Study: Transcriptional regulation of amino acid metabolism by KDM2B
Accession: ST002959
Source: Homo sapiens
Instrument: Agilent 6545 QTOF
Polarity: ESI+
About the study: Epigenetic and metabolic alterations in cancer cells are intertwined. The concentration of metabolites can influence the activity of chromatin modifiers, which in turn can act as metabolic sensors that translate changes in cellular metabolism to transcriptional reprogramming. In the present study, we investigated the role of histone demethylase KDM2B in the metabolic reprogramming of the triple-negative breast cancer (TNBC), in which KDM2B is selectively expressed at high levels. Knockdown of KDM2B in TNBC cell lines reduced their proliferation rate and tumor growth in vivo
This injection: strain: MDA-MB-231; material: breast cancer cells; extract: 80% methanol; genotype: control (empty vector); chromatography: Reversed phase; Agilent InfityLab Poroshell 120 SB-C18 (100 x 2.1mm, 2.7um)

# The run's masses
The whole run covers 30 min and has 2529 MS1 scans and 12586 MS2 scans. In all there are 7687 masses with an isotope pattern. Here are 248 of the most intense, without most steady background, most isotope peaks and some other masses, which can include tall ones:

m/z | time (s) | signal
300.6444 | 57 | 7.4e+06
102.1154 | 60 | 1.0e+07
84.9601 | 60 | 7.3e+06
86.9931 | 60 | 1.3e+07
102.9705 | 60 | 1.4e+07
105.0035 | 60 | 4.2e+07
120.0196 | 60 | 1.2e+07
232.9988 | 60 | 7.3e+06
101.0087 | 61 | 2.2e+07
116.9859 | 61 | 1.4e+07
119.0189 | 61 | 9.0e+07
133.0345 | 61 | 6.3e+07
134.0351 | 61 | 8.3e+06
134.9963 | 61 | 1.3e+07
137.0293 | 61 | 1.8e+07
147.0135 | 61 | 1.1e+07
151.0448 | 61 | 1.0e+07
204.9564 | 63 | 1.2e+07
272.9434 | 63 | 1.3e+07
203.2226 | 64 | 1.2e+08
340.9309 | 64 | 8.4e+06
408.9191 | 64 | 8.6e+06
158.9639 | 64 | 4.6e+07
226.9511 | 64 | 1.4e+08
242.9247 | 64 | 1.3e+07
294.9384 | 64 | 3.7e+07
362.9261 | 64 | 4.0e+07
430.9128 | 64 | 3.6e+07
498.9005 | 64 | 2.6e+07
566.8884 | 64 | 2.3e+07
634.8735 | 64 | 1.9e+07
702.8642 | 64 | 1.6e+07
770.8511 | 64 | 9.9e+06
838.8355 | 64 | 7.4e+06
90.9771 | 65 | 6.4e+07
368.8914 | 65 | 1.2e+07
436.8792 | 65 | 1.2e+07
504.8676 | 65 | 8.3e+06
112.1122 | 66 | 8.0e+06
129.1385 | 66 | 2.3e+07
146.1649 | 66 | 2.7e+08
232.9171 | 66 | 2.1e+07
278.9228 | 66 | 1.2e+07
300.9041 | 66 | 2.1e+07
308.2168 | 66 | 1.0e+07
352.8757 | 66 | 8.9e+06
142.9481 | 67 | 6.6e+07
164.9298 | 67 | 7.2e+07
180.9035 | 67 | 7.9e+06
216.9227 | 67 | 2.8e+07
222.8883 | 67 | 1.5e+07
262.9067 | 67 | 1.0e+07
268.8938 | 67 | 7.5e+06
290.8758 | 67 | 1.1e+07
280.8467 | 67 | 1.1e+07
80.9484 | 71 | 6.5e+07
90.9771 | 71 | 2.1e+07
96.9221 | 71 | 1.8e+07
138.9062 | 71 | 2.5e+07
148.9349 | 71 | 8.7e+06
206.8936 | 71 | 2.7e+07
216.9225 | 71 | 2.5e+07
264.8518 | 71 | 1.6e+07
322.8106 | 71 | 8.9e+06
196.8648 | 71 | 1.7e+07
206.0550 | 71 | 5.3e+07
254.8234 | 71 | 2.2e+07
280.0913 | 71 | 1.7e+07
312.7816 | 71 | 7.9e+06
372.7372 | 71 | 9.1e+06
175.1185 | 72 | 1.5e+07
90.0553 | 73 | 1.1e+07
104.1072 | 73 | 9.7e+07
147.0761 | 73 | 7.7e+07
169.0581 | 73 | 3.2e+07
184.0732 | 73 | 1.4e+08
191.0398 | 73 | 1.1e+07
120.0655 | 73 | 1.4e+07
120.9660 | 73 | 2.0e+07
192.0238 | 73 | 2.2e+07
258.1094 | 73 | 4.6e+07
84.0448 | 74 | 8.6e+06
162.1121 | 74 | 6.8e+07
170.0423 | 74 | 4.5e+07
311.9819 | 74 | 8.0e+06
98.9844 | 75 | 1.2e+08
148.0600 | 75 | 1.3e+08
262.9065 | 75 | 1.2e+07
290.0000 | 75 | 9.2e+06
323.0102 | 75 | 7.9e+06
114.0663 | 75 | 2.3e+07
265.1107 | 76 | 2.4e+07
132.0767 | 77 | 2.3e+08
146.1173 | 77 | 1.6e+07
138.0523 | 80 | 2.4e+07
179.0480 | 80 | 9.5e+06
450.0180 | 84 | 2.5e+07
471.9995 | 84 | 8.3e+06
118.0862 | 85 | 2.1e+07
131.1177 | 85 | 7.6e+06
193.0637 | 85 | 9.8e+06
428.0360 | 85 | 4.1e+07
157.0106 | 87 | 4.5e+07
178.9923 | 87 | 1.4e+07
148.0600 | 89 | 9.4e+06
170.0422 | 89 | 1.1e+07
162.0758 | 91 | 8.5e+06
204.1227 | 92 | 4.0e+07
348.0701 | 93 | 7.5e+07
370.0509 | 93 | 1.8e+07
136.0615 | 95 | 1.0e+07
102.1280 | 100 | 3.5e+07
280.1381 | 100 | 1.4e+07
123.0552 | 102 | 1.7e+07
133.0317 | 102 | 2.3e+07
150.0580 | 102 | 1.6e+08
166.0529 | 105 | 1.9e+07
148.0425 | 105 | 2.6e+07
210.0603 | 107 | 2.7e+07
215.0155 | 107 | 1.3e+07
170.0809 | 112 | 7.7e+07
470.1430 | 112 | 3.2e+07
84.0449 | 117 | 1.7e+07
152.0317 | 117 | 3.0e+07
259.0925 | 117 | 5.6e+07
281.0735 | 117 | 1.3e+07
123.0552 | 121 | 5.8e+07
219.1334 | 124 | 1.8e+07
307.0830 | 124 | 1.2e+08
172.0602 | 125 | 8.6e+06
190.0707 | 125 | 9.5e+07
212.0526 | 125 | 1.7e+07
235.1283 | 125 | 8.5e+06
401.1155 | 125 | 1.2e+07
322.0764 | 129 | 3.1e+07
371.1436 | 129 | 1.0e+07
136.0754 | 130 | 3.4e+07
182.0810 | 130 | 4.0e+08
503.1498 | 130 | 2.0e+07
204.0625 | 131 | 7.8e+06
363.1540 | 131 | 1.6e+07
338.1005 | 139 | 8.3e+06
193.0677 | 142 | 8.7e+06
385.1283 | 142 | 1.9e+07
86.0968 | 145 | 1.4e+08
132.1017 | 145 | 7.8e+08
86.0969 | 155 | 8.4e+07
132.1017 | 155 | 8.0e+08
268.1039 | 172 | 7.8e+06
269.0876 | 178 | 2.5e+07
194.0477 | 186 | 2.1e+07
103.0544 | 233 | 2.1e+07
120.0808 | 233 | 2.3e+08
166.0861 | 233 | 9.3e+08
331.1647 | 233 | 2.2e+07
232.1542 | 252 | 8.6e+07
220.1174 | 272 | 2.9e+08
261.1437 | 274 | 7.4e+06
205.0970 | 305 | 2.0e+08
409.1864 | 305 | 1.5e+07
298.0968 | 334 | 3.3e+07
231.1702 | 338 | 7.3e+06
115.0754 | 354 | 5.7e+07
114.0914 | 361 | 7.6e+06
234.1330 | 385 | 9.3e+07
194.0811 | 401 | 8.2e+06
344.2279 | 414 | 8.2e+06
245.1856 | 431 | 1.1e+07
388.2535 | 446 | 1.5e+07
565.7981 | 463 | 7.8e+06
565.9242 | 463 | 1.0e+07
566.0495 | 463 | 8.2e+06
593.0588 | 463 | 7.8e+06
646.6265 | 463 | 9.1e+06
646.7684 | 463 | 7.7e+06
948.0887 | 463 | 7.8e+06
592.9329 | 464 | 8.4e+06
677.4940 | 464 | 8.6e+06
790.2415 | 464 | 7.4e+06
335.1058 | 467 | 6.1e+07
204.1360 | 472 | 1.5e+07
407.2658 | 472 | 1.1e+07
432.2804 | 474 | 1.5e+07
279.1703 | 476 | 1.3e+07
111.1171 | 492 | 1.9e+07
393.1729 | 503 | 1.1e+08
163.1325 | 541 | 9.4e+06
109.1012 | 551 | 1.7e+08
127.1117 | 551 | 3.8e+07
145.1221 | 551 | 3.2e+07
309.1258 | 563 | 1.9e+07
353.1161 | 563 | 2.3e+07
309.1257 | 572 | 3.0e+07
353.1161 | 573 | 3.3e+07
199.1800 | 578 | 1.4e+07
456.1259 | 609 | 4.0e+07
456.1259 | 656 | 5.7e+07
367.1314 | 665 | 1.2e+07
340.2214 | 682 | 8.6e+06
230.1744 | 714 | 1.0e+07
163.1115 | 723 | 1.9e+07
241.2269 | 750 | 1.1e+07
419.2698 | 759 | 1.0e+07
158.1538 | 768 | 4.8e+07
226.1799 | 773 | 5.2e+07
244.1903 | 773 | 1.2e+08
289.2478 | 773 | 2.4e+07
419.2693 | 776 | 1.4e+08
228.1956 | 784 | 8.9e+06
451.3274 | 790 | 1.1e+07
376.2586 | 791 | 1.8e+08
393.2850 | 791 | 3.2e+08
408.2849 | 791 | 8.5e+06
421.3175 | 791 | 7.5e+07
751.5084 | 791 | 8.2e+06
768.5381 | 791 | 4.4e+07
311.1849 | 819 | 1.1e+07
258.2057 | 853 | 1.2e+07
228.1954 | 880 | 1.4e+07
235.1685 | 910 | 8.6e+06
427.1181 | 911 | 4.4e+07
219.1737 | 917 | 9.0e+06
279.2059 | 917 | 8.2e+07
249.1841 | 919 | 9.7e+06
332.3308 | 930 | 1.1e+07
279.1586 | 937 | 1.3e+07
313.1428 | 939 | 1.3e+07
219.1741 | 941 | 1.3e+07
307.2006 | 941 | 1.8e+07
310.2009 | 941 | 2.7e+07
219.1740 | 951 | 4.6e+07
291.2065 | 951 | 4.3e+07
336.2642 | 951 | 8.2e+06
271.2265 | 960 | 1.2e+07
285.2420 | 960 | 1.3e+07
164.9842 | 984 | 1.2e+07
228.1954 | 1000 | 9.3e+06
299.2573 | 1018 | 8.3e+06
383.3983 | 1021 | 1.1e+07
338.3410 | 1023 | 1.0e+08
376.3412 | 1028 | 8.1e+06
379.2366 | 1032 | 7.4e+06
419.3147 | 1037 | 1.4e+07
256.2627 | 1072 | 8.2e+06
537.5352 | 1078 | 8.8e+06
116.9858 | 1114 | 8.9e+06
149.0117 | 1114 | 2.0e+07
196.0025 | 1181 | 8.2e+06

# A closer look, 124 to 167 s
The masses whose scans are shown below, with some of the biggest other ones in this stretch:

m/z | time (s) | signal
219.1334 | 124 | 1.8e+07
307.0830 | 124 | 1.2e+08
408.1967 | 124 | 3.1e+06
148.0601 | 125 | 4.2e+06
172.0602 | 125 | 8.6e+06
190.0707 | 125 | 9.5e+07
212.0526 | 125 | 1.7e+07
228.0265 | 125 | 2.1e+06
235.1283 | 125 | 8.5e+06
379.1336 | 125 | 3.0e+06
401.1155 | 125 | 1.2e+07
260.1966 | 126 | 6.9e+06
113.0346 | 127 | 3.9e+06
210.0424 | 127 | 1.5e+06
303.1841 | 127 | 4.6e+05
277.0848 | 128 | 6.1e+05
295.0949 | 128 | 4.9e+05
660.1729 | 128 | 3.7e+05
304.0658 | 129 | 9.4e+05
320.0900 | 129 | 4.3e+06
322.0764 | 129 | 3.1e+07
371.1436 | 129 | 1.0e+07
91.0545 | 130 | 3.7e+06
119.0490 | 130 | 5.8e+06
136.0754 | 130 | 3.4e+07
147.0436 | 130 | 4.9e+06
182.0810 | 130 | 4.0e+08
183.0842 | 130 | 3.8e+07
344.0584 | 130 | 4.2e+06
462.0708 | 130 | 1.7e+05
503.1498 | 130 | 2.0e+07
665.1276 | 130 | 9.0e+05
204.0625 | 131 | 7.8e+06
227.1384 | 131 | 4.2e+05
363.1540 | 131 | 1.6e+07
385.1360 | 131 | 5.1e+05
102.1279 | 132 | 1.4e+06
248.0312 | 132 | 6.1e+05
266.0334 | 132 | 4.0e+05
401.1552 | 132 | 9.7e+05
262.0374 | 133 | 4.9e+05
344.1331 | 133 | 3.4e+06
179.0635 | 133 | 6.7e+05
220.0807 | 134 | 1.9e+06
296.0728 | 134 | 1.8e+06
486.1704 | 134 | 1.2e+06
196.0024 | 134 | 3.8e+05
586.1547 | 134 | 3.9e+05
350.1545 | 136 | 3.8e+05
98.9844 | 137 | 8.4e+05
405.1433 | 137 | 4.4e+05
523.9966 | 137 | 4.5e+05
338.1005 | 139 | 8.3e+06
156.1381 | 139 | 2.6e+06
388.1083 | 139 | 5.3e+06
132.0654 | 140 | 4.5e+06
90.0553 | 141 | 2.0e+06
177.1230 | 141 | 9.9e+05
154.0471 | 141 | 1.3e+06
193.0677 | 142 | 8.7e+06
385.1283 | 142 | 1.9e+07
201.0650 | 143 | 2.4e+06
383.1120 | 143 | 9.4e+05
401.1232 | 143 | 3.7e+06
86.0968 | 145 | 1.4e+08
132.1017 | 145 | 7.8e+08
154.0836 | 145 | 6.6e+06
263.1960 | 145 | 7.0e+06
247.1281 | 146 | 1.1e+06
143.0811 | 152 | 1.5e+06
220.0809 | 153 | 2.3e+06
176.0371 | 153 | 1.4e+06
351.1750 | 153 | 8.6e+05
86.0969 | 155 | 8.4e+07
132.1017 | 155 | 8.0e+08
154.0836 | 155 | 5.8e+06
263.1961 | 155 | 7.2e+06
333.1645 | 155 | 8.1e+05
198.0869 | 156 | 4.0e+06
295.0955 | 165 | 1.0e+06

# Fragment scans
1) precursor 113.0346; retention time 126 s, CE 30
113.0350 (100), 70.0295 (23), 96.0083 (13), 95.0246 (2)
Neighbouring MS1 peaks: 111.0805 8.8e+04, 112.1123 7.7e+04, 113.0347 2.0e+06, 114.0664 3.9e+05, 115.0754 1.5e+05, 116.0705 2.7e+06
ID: Likely Uracil, O=c1cc[nH]c(=O)[nH]1 (C4H4N2O2, [M+H]+). Estimated probability 0.79. Likely class: Diazines.
Candidates for C4H4N2O2 [M+H]+, with the chance of each: Uracil, O=c1cc[nH]c(=O)[nH]1, p=0.79 | not listed, p=0.21
Peak formulas, by exact mass: m/z 113.0350 precursor | m/z 96.0083 C4H2NO2+ loss of NH3 | m/z 95.0246 C4H3N2O+ loss of H2O | m/z 70.0295 C3H4NO+ loss of HNCO

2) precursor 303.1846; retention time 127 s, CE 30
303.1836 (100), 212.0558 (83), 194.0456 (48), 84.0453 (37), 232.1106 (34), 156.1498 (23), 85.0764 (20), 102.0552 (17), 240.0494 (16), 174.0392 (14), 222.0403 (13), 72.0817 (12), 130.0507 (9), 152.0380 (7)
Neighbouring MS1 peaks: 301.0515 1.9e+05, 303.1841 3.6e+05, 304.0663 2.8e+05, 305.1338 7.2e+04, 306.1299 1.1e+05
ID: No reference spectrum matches. No formula scored well. Small ions: 156.1498 C8H18N3+, 102.0552 C4H8NO2+, 85.0764 C4H9N2+.

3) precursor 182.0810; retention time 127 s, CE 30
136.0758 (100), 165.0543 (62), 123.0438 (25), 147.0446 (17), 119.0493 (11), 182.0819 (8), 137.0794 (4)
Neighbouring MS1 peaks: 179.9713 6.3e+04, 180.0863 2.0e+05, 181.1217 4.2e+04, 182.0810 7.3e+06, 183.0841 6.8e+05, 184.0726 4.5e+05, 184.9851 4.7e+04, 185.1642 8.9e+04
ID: [M+H]+, C9H11NO3, NC(Cc1ccc(O)cc1)C(=O)O, Tyrosine [level 2].
Peak formulas, by exact mass: m/z 182.0819 precursor | m/z 165.0543 C9H9O3+ loss of NH3 | m/z 147.0446 C9H7O2+ loss of H2O + NH3 | m/z 136.0758 C8H10NO+ loss of CH2O2 | m/z 123.0438 C7H7O2+ loss of C2H5NO | m/z 119.0493 C8H7O+ loss of CH5NO2

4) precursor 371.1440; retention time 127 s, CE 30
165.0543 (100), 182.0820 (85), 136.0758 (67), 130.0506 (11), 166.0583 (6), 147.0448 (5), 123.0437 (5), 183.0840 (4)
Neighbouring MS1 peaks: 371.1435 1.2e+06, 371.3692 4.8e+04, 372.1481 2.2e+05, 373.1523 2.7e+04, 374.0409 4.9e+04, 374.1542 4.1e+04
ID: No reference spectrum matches. No formula scored well. Small ions: 136.0758 C8H10NO+, 130.0506 C5H8NO3+. Commonly read as 136.0758 (tyrosine immonium), though other structures fit.

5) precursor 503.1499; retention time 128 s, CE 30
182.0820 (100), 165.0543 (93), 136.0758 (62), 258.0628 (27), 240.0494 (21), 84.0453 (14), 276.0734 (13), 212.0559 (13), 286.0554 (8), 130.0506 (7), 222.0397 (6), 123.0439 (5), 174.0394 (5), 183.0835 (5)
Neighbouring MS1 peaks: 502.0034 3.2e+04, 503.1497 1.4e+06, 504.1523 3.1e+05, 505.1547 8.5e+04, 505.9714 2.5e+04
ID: Tentative composition C20H27N2O13+. Estimated probability 0.58.
Candidates for C20H26N2O13 [M+H]+, with the chance of each: O=C(O)CCC(NC(=O)C(O)C(O)C(O)C(O)C(=O)O)C(=O)NC(Cc1ccc(O)cc1)C(=O)O (in silico), p=0.13 | not listed, p=0.87
Peak formulas, by exact mass: m/z 222.0397 C10H8NO5+ | m/z 212.0559 C9H10NO5+ | m/z 182.0820 C9H12NO3+ | m/z 174.0394 C6H8NO5+ | m/z 165.0543 C9H9O3+ | m/z 136.0758 C8H10NO+ | m/z 130.0506 C5H8NO3+ | m/z 123.0439 C7H7O2+ | m/z 84.0453 C4H6NO+

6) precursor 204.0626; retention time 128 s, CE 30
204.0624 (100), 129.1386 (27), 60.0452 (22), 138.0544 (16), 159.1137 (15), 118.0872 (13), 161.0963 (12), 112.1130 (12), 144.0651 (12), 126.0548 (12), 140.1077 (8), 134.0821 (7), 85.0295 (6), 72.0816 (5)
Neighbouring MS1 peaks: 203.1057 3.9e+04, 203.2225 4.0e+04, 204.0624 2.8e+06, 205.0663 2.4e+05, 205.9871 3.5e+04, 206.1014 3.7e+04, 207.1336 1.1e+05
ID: Elutes with scan 3, and together they fit one molecule, C9H11NO3, as [M+H]+ there and [M+Na]+ here. That would make the ion C9H11NNaO3+.

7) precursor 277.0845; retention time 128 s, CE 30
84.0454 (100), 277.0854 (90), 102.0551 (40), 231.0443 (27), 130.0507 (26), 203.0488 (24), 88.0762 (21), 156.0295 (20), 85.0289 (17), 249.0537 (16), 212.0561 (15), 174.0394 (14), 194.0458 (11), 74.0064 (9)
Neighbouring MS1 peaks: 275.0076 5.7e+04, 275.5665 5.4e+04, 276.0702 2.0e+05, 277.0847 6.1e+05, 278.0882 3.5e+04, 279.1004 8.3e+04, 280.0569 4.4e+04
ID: The ion is C10H17N2O5S+. This ion alone may not settle the call. Estimated probability 0.92.
Peak formulas, by exact mass: m/z 277.0854 precursor | m/z 231.0443 C8H11N2O4S+ loss of C2H6O | m/z 212.0561 C9H10NO5+ | m/z 203.0488 C7H11N2O3S+ loss of C3H6O2 | m/z 194.0458 C9H8NO4+ | m/z 174.0394 C6H8NO5+ | m/z 156.0295 C6H6NO4+ | m/z 130.0507 C5H8NO3+ | m/z 102.0551 C4H8NO2+ | m/z 88.0762 C4H10NO+ | m/z 85.0289 C4H5O2+ | m/z 84.0454 C4H6NO+ | m/z 74.0064 C2H4NS+

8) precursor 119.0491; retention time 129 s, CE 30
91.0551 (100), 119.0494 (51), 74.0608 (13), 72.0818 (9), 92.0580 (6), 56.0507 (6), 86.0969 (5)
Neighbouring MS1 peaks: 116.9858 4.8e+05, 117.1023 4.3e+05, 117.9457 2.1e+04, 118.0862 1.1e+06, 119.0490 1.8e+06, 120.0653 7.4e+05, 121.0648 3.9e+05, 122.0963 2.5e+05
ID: Appears at about the same time as scan 3, whose fragments include this mass, so it may be a piece formed before the scan. Going by this scan only: Tentative composition C8H7O+. Estimated probability 0.68.
Peak formulas, by exact mass: m/z 119.0494 precursor | m/z 91.0551 C7H7+ loss of CO

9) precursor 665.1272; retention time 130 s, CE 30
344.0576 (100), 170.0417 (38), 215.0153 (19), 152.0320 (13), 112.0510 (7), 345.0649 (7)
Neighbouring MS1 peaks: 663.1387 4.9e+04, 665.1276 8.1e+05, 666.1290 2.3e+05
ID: Tentative composition C22H30N2NaO20+. Estimated probability 0.59.
Peak formulas, by exact mass: m/z 215.0153 C3H7N2O9+ | m/z 152.0320 C5H7NNaO3+

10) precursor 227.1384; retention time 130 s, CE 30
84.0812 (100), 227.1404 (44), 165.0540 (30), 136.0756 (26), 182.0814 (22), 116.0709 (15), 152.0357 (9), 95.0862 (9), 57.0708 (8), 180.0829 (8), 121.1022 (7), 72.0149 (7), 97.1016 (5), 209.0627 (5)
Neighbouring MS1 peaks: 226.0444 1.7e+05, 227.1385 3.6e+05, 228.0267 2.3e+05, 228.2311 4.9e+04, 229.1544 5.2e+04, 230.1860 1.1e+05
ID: C11H19N2O3+; most likely C11H18N2O3 as [M+H]+. No structure assigned. Estimated probability 0.92. Likely class: Carboxylic acids and derivatives.
Peak formulas, by exact mass: m/z 227.1404 precursor | m/z 182.0814 C9H12NO3+ loss of C2H7N | m/z 136.0756 C8H10NO+ loss of C3H9NO2 | m/z 121.1022 C9H13+ | m/z 116.0709 C5H10NO2+ | m/z 97.1016 C7H13+ | m/z 95.0862 C7H11+ | m/z 84.0812 C5H10N+ | m/z 57.0708 C4H9+

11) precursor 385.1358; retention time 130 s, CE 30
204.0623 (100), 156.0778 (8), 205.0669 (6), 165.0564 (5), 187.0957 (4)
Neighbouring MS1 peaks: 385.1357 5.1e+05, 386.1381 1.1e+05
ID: Appears at about the same time as scan 3, and together they fit one molecule, C9H11NO3, as [M+H]+ there and [2M+Na]+ here. The ion is then C18H22N2NaO6+.

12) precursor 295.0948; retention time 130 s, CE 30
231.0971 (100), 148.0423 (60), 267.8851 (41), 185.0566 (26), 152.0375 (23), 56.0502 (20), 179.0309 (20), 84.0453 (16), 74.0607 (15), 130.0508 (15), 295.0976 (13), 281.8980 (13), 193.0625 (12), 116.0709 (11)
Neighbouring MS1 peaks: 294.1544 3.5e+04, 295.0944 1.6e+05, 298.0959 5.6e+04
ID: C10H19N2O6S+; most likely C10H18N2O6S as [M+H]+. No structure assigned. Estimated probability 0.86. Likely class: Carboxylic acids and derivatives.
Peak formulas, by exact mass: m/z 295.0976 precursor | m/z 185.0566 C7H9N2O4+ | m/z 179.0309 C4H7N2O6+ | m/z 152.0375 C4H10NO3S+ | m/z 148.0423 C5H10NO2S+ | m/z 130.0508 C5H8NO3+ | m/z 116.0709 C5H10NO2+ | m/z 84.0453 C4H6NO+ | m/z 74.0607 C3H8NO+ | m/z 56.0502 C3H6N+

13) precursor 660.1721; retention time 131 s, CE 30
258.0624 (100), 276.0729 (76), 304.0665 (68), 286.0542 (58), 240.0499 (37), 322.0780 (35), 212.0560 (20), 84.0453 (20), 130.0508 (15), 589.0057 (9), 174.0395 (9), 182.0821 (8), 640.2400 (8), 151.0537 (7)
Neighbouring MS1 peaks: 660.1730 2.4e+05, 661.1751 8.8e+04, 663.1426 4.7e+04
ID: Tentative composition C22H34N3O20+. This ion alone may not settle the call. Estimated probability 0.55.
Peak formulas, by exact mass: m/z 322.0780 C11H16NO10+ | m/z 304.0665 C11H14NO9+ | m/z 276.0729 C10H14NO8+ | m/z 258.0624 C10H12NO7+ | m/z 212.0560 C9H10NO5+ | m/z 182.0821 C9H12NO3+ | m/z 174.0395 C6H8NO5+ | m/z 130.0508 C5H8NO3+ | m/z 84.0453 C4H6NO+

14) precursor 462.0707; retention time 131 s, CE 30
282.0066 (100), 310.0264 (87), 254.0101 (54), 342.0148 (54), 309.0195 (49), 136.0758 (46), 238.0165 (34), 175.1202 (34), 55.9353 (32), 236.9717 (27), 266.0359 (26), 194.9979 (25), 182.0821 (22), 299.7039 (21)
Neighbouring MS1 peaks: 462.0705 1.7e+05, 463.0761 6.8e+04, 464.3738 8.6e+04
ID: Probably not a sample metabolite as such: iron adduct ion, FeC13H28NO11S+. Estimated probability 0.57.

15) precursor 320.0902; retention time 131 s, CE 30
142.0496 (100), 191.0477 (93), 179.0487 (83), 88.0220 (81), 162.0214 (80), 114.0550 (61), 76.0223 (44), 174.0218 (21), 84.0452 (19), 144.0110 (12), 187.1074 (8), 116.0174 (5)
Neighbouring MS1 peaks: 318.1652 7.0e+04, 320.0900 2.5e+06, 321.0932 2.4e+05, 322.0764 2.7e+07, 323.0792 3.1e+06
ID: C11H18N3O6S+; most likely C11H17N3O6S as [M+H]+. No structure assigned. Estimated probability 0.86.
Candidates for C11H17N3O6S [M+H]+, with the chance of each: NC(CSCN1C(=O)CCC1C(=O)O)C(=O)NCC(=O)O, p=0.19 | not listed, p=0.81
Peak formulas, by exact mass: m/z 187.1074 C8H15N2O3+ | m/z 179.0487 C5H11N2O3S+ | m/z 174.0218 C6H8NO3S+ | m/z 144.0110 C5H6NO2S+ | m/z 142.0496 C6H8NO3+ | m/z 116.0174 C4H6NOS+ | m/z 114.0550 C5H8NO2+ | m/z 88.0220 C3H6NS+ | m/z 84.0452 C4H6NO+ | m/z 76.0223 C2H6NS+

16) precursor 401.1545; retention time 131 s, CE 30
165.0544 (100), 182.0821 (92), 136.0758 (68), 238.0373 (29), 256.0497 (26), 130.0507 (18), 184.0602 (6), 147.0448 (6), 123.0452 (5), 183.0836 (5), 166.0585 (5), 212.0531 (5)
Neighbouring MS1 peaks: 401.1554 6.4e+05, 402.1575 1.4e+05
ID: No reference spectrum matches. No formula scored well. Small ions: 136.0758 C8H10NO+, 130.0507 C5H8NO3+. Commonly read as 136.0758 (tyrosine immonium), though other structures fit.

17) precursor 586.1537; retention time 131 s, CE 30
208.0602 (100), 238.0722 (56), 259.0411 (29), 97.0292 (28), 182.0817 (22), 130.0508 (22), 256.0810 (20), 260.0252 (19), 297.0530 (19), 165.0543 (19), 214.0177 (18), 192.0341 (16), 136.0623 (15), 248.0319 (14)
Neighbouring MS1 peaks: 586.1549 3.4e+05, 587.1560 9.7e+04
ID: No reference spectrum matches. No formula scored well. Small ions: 136.0623 C5H6N5+, 130.0508 C5H8NO3+, 97.0292 C5H5O2+. Commonly read as 136.0623 (protonated adenine), though other structures fit.

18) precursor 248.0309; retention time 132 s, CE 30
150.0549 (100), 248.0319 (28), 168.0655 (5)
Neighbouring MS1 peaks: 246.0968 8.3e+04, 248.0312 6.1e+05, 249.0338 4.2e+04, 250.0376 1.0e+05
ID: Pyridoxal 5'-phosphate, C8H10NO6P, [M+H]+, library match (level 2). SMILES Cc1ncc(COP(=O)(O)O)c(C=O)c1O. Class: Pyridines and derivatives.
Peak formulas, by exact mass: m/z 248.0319 precursor | m/z 168.0655 C8H10NO3+ (piece *OCc1cnc(C)c(O)c1C=O) | m/z 150.0549 C8H8NO2+ (piece *Cc1cnc(C)c(O)c1C=O)

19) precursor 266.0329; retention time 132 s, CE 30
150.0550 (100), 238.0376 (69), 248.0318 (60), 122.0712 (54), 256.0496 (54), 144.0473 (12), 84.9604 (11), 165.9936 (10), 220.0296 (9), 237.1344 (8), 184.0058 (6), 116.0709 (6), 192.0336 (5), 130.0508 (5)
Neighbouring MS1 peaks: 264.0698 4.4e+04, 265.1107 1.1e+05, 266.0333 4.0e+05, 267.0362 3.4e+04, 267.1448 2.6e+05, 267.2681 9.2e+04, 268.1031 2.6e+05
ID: Probably not a sample metabolite as such: calcium adduct ion, CaC10H12NO5+. This scan alone may not settle the call. Estimated probability 0.88.

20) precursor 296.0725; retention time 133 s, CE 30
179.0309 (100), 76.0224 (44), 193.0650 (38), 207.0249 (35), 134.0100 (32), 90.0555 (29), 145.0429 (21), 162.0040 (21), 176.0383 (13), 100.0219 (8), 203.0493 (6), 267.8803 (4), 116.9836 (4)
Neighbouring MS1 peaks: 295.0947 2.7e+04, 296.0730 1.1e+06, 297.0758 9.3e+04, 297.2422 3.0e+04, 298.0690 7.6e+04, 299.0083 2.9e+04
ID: Tentatively Cys-Cys-Ala, CC(NC(=O)C(CS)NC(=O)C(N)CS)C(=O)O or a related isomer (C9H17N3O4S2, [M+H]+). Estimated probability 0.61. Likely class: Carboxylic acids and derivatives.
Peak formulas, by exact mass: m/z 203.0493 C7H11N2O3S+ loss of C2H7NOS | m/z 193.0650 C6H13N2O3S+ | m/z 179.0309 C5H11N2OS2+ | m/z 176.0383 C6H10NO3S+ | m/z 162.0040 C5H8NOS2+ | m/z 145.0429 C5H9N2OS+ | m/z 134.0100 C4H8NS2+ | m/z 116.9836 C4H5S2+ | m/z 100.0219 C4H6NS+ | m/z 90.0555 C3H8NO2+ | m/z 76.0224 C2H6NS+

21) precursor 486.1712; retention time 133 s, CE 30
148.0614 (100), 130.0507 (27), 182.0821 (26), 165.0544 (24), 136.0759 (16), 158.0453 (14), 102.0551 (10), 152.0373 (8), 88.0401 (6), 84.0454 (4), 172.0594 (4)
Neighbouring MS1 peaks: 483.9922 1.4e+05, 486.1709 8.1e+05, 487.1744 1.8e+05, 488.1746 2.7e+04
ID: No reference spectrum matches. No formula scored well. Small ions: 158.0453 C6H8NO4+, 148.0614 C5H10NO4+, 136.0759 C8H10NO+, 130.0507 C5H8NO3+, 102.0551 C4H8NO2+, 88.0401 C3H6NO2+. Commonly read as 136.0759 (tyrosine immonium), though other structures fit.

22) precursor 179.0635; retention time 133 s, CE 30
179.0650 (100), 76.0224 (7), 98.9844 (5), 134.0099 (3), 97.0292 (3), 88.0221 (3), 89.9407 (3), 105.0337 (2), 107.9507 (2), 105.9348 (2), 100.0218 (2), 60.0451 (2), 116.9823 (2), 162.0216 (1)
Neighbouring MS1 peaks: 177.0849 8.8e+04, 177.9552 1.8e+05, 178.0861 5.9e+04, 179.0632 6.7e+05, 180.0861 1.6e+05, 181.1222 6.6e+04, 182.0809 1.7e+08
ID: Reads as inorganic or metal-containing ion. This scan alone may not settle the call. Estimated probability 0.78.

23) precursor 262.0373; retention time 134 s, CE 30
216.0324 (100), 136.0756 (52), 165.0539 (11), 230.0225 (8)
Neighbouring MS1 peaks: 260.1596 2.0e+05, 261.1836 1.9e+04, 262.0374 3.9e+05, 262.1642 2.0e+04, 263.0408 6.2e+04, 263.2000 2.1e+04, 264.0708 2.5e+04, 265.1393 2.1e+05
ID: Likely tyrosine O-sulfate, NC(Cc1ccc(OS(=O)(=O)O)cc1)C(=O)O (C9H11NO6S, [M+H]+). Estimated probability 0.75. Likely class: Carboxylic acids and derivatives.
Candidates for C9H11NO6S [M+H]+, with the chance of each: tyrosine O-sulfate, NC(Cc1ccc(OS(=O)(=O)O)cc1)C(=O)O, p=0.75 | not listed, p=0.25
Peak formulas, by exact mass: m/z 216.0324 C8H10NO4S+ loss of CH2O2 | m/z 136.0756 C8H10NO+ tyrosine immonium

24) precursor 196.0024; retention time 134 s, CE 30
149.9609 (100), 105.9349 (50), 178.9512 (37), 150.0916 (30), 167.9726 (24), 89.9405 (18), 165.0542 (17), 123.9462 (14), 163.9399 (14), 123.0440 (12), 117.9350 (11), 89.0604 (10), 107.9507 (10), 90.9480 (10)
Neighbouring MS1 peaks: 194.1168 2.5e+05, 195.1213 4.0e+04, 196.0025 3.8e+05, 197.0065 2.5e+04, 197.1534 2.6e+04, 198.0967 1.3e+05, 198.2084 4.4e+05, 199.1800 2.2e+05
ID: Reads as inorganic or metal-containing ion. Estimated probability 0.80.

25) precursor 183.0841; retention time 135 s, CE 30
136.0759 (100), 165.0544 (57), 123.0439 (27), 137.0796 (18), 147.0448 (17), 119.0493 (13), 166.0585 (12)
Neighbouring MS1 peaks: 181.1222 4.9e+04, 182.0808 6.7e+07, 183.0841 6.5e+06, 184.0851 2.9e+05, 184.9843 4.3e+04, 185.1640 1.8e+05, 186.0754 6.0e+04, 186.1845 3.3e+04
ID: Likely Tyrosine, NC(Cc1ccc(O)cc1)C(=O)O (C9H11NO3, [M+H]+). Estimated probability 0.86. Likely class: Carboxylic acids and derivatives. The selected precursor is its M+1 isotope peak.

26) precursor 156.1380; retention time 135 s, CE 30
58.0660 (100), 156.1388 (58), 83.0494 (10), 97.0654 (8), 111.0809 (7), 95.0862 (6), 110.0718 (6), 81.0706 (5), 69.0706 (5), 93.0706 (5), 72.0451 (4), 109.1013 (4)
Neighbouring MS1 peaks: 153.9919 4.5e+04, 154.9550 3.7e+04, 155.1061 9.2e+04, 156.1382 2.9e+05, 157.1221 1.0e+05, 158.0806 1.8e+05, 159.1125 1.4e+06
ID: [M+H]+ of C9H17NO; best candidate, uncertain: Triacetonamine, CC1(C)CC(=O)CC(C)(C)N1. Estimated probability 0.63.
Candidates for C9H17NO [M+H]+, with the chance of each: Triacetonamine, CC1(C)CC(=O)CC(C)(C)N1, p=0.63 | 6-amino-2-methyloct-2-en-4-one, CCC(N)CC(=O)C=C(C)C, p=0.03 | not listed, p=0.34
Peak formulas, by exact mass: m/z 156.1388 precursor | m/z 111.0809 C7H11O+ loss of C2H7N | m/z 109.1013 C8H13+ loss of CH5NO | m/z 97.0654 C6H9O+ loss of C3H9N | m/z 95.0862 C7H11+ loss of C2H7NO | m/z 93.0706 C7H9+ | m/z 83.0494 C5H7O+ loss of C4H11N | m/z 81.0706 C6H9+ loss of C3H9NO | m/z 72.0451 C3H6NO+ loss of C6H12 | m/z 69.0706 C5H9+ loss of C4H9NO | m/z 58.0660 C3H8N+ loss of C6H10O

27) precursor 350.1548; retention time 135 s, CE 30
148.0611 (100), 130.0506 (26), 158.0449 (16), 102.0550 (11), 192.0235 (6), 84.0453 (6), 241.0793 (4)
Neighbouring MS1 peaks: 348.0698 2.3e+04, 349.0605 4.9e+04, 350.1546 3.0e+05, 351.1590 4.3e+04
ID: C13H24N3O8+; most likely C13H20N2O8 as [M+NH4]+. No structure assigned. Estimated probability 0.84.
Peak formulas, by exact mass: m/z 158.0449 C6H8NO4+ | m/z 148.0611 C5H10NO4+ | m/z 130.0506 C5H8NO3+ | m/z 102.0550 C4H8NO2+ | m/z 84.0453 C4H6NO+

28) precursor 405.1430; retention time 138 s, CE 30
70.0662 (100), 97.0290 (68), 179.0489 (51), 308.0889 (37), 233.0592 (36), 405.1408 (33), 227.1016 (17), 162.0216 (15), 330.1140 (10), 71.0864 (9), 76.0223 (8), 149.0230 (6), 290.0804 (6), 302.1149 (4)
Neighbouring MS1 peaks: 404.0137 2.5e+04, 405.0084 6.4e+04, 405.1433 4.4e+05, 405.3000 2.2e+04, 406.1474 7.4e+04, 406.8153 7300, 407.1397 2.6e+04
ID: C15H25N4O7S+; most likely C15H24N4O7S as [M+H]+. No structure assigned. Estimated probability 0.97. Likely class: Carboxylic acids and derivatives.
Candidates for C15H24N4O7S [M+H]+, with the chance of each: O=C(O)CNC(=O)C(CS)NC(=O)CCC(NC(=O)C1CCCN1)C(=O)O (in silico), p=0.22 | not listed, p=0.78
Peak formulas, by exact mass: m/z 405.1408 precursor | m/z 308.0889 C13H14N3O6+ | m/z 302.1149 C15H16N3O4+ | m/z 233.0592 C8H13N2O4S+ | m/z 149.0230 C8H5O3+ | m/z 97.0290 C5H5O2+ | m/z 76.0223 C2H6NS+ | m/z 71.0864 C5H11+ | m/z 70.0662 C4H8N+

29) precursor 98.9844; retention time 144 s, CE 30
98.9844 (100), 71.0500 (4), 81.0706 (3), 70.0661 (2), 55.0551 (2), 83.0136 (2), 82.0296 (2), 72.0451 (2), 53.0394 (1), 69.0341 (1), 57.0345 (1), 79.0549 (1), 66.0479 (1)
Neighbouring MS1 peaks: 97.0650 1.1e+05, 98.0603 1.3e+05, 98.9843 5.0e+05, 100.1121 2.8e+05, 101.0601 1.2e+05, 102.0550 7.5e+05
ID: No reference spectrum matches. No formula scored well.

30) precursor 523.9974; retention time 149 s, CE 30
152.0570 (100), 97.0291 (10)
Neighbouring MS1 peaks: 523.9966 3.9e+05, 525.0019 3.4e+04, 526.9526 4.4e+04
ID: Likely Guanosine triphosphate, Nc1nc2c(ncn2C2OC(COP(=O)(O)OP(=O)(O)OP(=O)(O)O)C(O)C2O)c(=O)[nH]1 or a close isomer (C10H16N5O14P3, [M+H]+). Estimated probability 0.70. Likely class: Purine nucleotides.
Candidates for C10H16N5O14P3 [M+H]+, with the chance of each: Guanosine triphosphate, Nc1nc2c(ncn2C2OC(COP(=O)(O)OP(=O)(O)OP(=O)(O)O)C(O)C2O)c(=O)[nH]1, p=0.34 | 8-hydroxy-ATP, Nc1ncnc2c1nc(O)n2C1OC(COP(=O)(O)OP(=O)(O)OP(=O)(O)O)C(O)C1O, p=0.07 | Nc1ncnc2c1N1OC1N2C1OC(COP(=O)(O)OP(=O)(O)OP(=O)(O)O)C(O)C1O, p=0.06 | N=c1nc(O)c2ncn(C3OC(COP(=O)(O)OP(=O)(O)O)C(OP(=O)(O)O)C3O)c2[nH]1, p=0.04 | not listed, p=0.49
Peak formulas, by exact mass: m/z 152.0570 C5H6N5O+ | m/z 97.0291 C5H5O2+

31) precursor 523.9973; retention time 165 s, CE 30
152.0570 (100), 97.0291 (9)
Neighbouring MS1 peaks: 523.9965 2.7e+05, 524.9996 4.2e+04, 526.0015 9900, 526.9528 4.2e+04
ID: Neutral formula C10H16N5O14P3 ([M+H]+); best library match Guanosine triphosphate, SMILES Nc1nc2c(ncn2C2OC(COP(=O)(O)OP(=O)(O)OP(=O)(O)O)C(O)C2O)c(=O)[nH]1.
Peak formulas, by exact mass: m/z 152.0570 C5H6N5O+ protonated guanine | m/z 97.0291 C5H5O2+

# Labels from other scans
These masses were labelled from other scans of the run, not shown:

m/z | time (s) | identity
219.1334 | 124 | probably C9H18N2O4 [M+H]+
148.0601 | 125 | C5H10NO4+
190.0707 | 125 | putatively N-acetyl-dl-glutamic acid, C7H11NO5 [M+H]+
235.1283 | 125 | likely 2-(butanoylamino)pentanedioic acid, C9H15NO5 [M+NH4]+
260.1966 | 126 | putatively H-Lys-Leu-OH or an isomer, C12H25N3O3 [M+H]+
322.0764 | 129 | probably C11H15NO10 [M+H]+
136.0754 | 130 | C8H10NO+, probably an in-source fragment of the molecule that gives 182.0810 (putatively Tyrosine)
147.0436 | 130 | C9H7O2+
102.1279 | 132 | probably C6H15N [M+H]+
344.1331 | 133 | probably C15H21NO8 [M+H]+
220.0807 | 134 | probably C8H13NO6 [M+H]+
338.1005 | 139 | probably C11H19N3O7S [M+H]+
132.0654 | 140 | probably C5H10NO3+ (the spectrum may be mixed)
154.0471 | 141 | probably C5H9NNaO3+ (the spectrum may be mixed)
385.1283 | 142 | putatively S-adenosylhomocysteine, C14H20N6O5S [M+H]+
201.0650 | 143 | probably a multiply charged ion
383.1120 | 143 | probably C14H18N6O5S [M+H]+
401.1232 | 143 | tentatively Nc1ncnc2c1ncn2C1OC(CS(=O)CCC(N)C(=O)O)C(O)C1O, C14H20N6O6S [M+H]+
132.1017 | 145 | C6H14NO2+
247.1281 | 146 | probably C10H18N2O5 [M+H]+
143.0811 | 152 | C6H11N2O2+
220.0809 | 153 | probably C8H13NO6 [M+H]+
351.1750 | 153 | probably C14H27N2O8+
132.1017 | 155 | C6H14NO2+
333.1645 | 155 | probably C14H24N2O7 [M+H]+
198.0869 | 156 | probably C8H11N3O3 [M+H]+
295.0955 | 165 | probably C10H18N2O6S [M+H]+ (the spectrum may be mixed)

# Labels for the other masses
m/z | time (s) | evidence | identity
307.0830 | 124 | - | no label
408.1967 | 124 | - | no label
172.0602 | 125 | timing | probably [M+H-H2O]+ of the molecule that gives 190.0707 (putatively N-acetyl-dl-glutamic acid)
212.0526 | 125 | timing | probably [M+Na]+ of the molecule that gives 190.0707 (putatively N-acetyl-dl-glutamic acid)
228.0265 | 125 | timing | probably [M+K]+ of the molecule that gives 190.0707 (putatively N-acetyl-dl-glutamic acid)
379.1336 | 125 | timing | probably [2M+H]+ of the molecule that gives 190.0707 (putatively N-acetyl-dl-glutamic acid)
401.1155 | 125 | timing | probably [2M+Na]+ of the molecule that gives 190.0707 (putatively N-acetyl-dl-glutamic acid)
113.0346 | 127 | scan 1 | likely Uracil, C4H4N2O2 [M+H]+
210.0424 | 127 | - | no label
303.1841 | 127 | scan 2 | no label
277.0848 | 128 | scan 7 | probably C10H17N2O5S+
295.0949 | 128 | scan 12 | probably C10H18N2O6S [M+H]+
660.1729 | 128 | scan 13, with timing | probably [2M+NH4]+ of the molecule that gives 322.0764 (C11H15NO10)
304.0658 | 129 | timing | probably [M+H-H2O]+ of the molecule that gives 322.0764 (C11H15NO10)
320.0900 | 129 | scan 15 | probably C11H17N3O6S [M+H]+
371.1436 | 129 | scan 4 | no label
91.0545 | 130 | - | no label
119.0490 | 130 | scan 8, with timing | C8H7O+, probably an in-source fragment of the molecule that gives 182.0810 (putatively Tyrosine)
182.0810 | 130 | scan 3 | putatively Tyrosine, C9H11NO3 [M+H]+
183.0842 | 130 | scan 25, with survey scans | probably an isotope peak of 182.0810
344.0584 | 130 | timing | probably [M+Na]+ of the molecule that gives 322.0764 (C11H15NO10)
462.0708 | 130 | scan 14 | probably an iron adduct ion
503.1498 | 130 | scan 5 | tentatively C20H27N2O13+
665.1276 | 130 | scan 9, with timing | probably [2M+Na]+ of the molecule that gives 322.0764 (C11H15NO10)
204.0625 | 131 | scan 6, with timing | probably [M+Na]+ of the molecule that gives 182.0810 (putatively Tyrosine)
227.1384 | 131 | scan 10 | probably C11H18N2O3 [M+H]+
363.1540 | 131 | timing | probably [2M+H]+ of the molecule that gives 182.0810 (putatively Tyrosine)
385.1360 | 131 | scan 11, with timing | probably [2M+Na]+ of the molecule that gives 182.0810 (putatively Tyrosine)
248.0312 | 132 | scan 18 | putatively Pyridoxal 5'-phosphate, C8H10NO6P [M+H]+
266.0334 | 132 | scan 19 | probably a calcium adduct ion
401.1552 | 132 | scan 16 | no label
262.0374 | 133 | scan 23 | likely tyrosine O-sulfate, C9H11NO6S [M+H]+
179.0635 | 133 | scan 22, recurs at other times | probably an inorganic or metal-containing ion (perhaps background, or a peak's tail)
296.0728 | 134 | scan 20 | tentatively Cys-Cys-Ala or an isomer, C9H17N3O4S2 [M+H]+
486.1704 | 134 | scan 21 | no label
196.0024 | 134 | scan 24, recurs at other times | probably an inorganic or metal-containing ion (perhaps background, or a peak's tail)
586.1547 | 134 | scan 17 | no label
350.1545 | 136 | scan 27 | probably C13H20N2O8 [M+NH4]+
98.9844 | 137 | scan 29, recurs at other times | no label (perhaps background, or a peak's tail)
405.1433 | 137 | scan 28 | probably C15H24N4O7S [M+H]+
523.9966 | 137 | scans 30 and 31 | likely Guanosine triphosphate or an isomer, C10H16N5O14P3 [M+H]+
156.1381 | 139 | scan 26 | tentatively Triacetonamine, C9H17NO [M+H]+, usually a lab contaminant
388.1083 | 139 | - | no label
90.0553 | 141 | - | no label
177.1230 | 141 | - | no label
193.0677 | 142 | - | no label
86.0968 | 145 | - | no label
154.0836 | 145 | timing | probably [M+Na]+ of the molecule that gives 132.1017 (C6H13NO2)
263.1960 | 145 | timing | probably [2M+H]+ of the molecule that gives 132.1017 (C6H13NO2)
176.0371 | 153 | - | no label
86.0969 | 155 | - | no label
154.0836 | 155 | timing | probably [M+Na]+ of the molecule that gives 132.1017 (C6H13NO2)
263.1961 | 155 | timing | probably [2M+H]+ of the molecule that gives 132.1017 (C6H13NO2)

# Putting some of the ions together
- At 125 s, 6 masses probably come from one molecule, putatively N-acetyl-dl-glutamic acid (C7H11NO5): 190.0707 [M+H]+, 212.0526 [M+Na]+, 228.0265 [M+K]+, 172.0602 [M+H-H2O]+, 379.1336 [2M+H]+ and 401.1155 [2M+Na]+.
- At 129 s, 5 masses probably come from one molecule, C11H15NO10: 322.0764 [M+H]+, 344.0584 [M+Na]+, 304.0658 [M+H-H2O]+, 665.1276 [2M+Na]+ and 660.1729 [2M+NH4]+.
- At 130 s, 6 masses probably come from one molecule, putatively Tyrosine (C9H11NO3): 182.0810 [M+H]+, 204.0625 [M+Na]+, 363.1540 [2M+H]+, 385.1360 [2M+Na]+, 119.0490 fragment and 136.0754 fragment.
- At 145 s, 3 masses probably come from one molecule, C6H13NO2: 132.1017 [M+H]+, 154.0836 [M+Na]+ and 263.1960 [2M+H]+.
- At 155 s, 3 masses probably come from one molecule, C6H13NO2: 132.1017 [M+H]+, 154.0836 [M+Na]+ and 263.1961 [2M+H]+.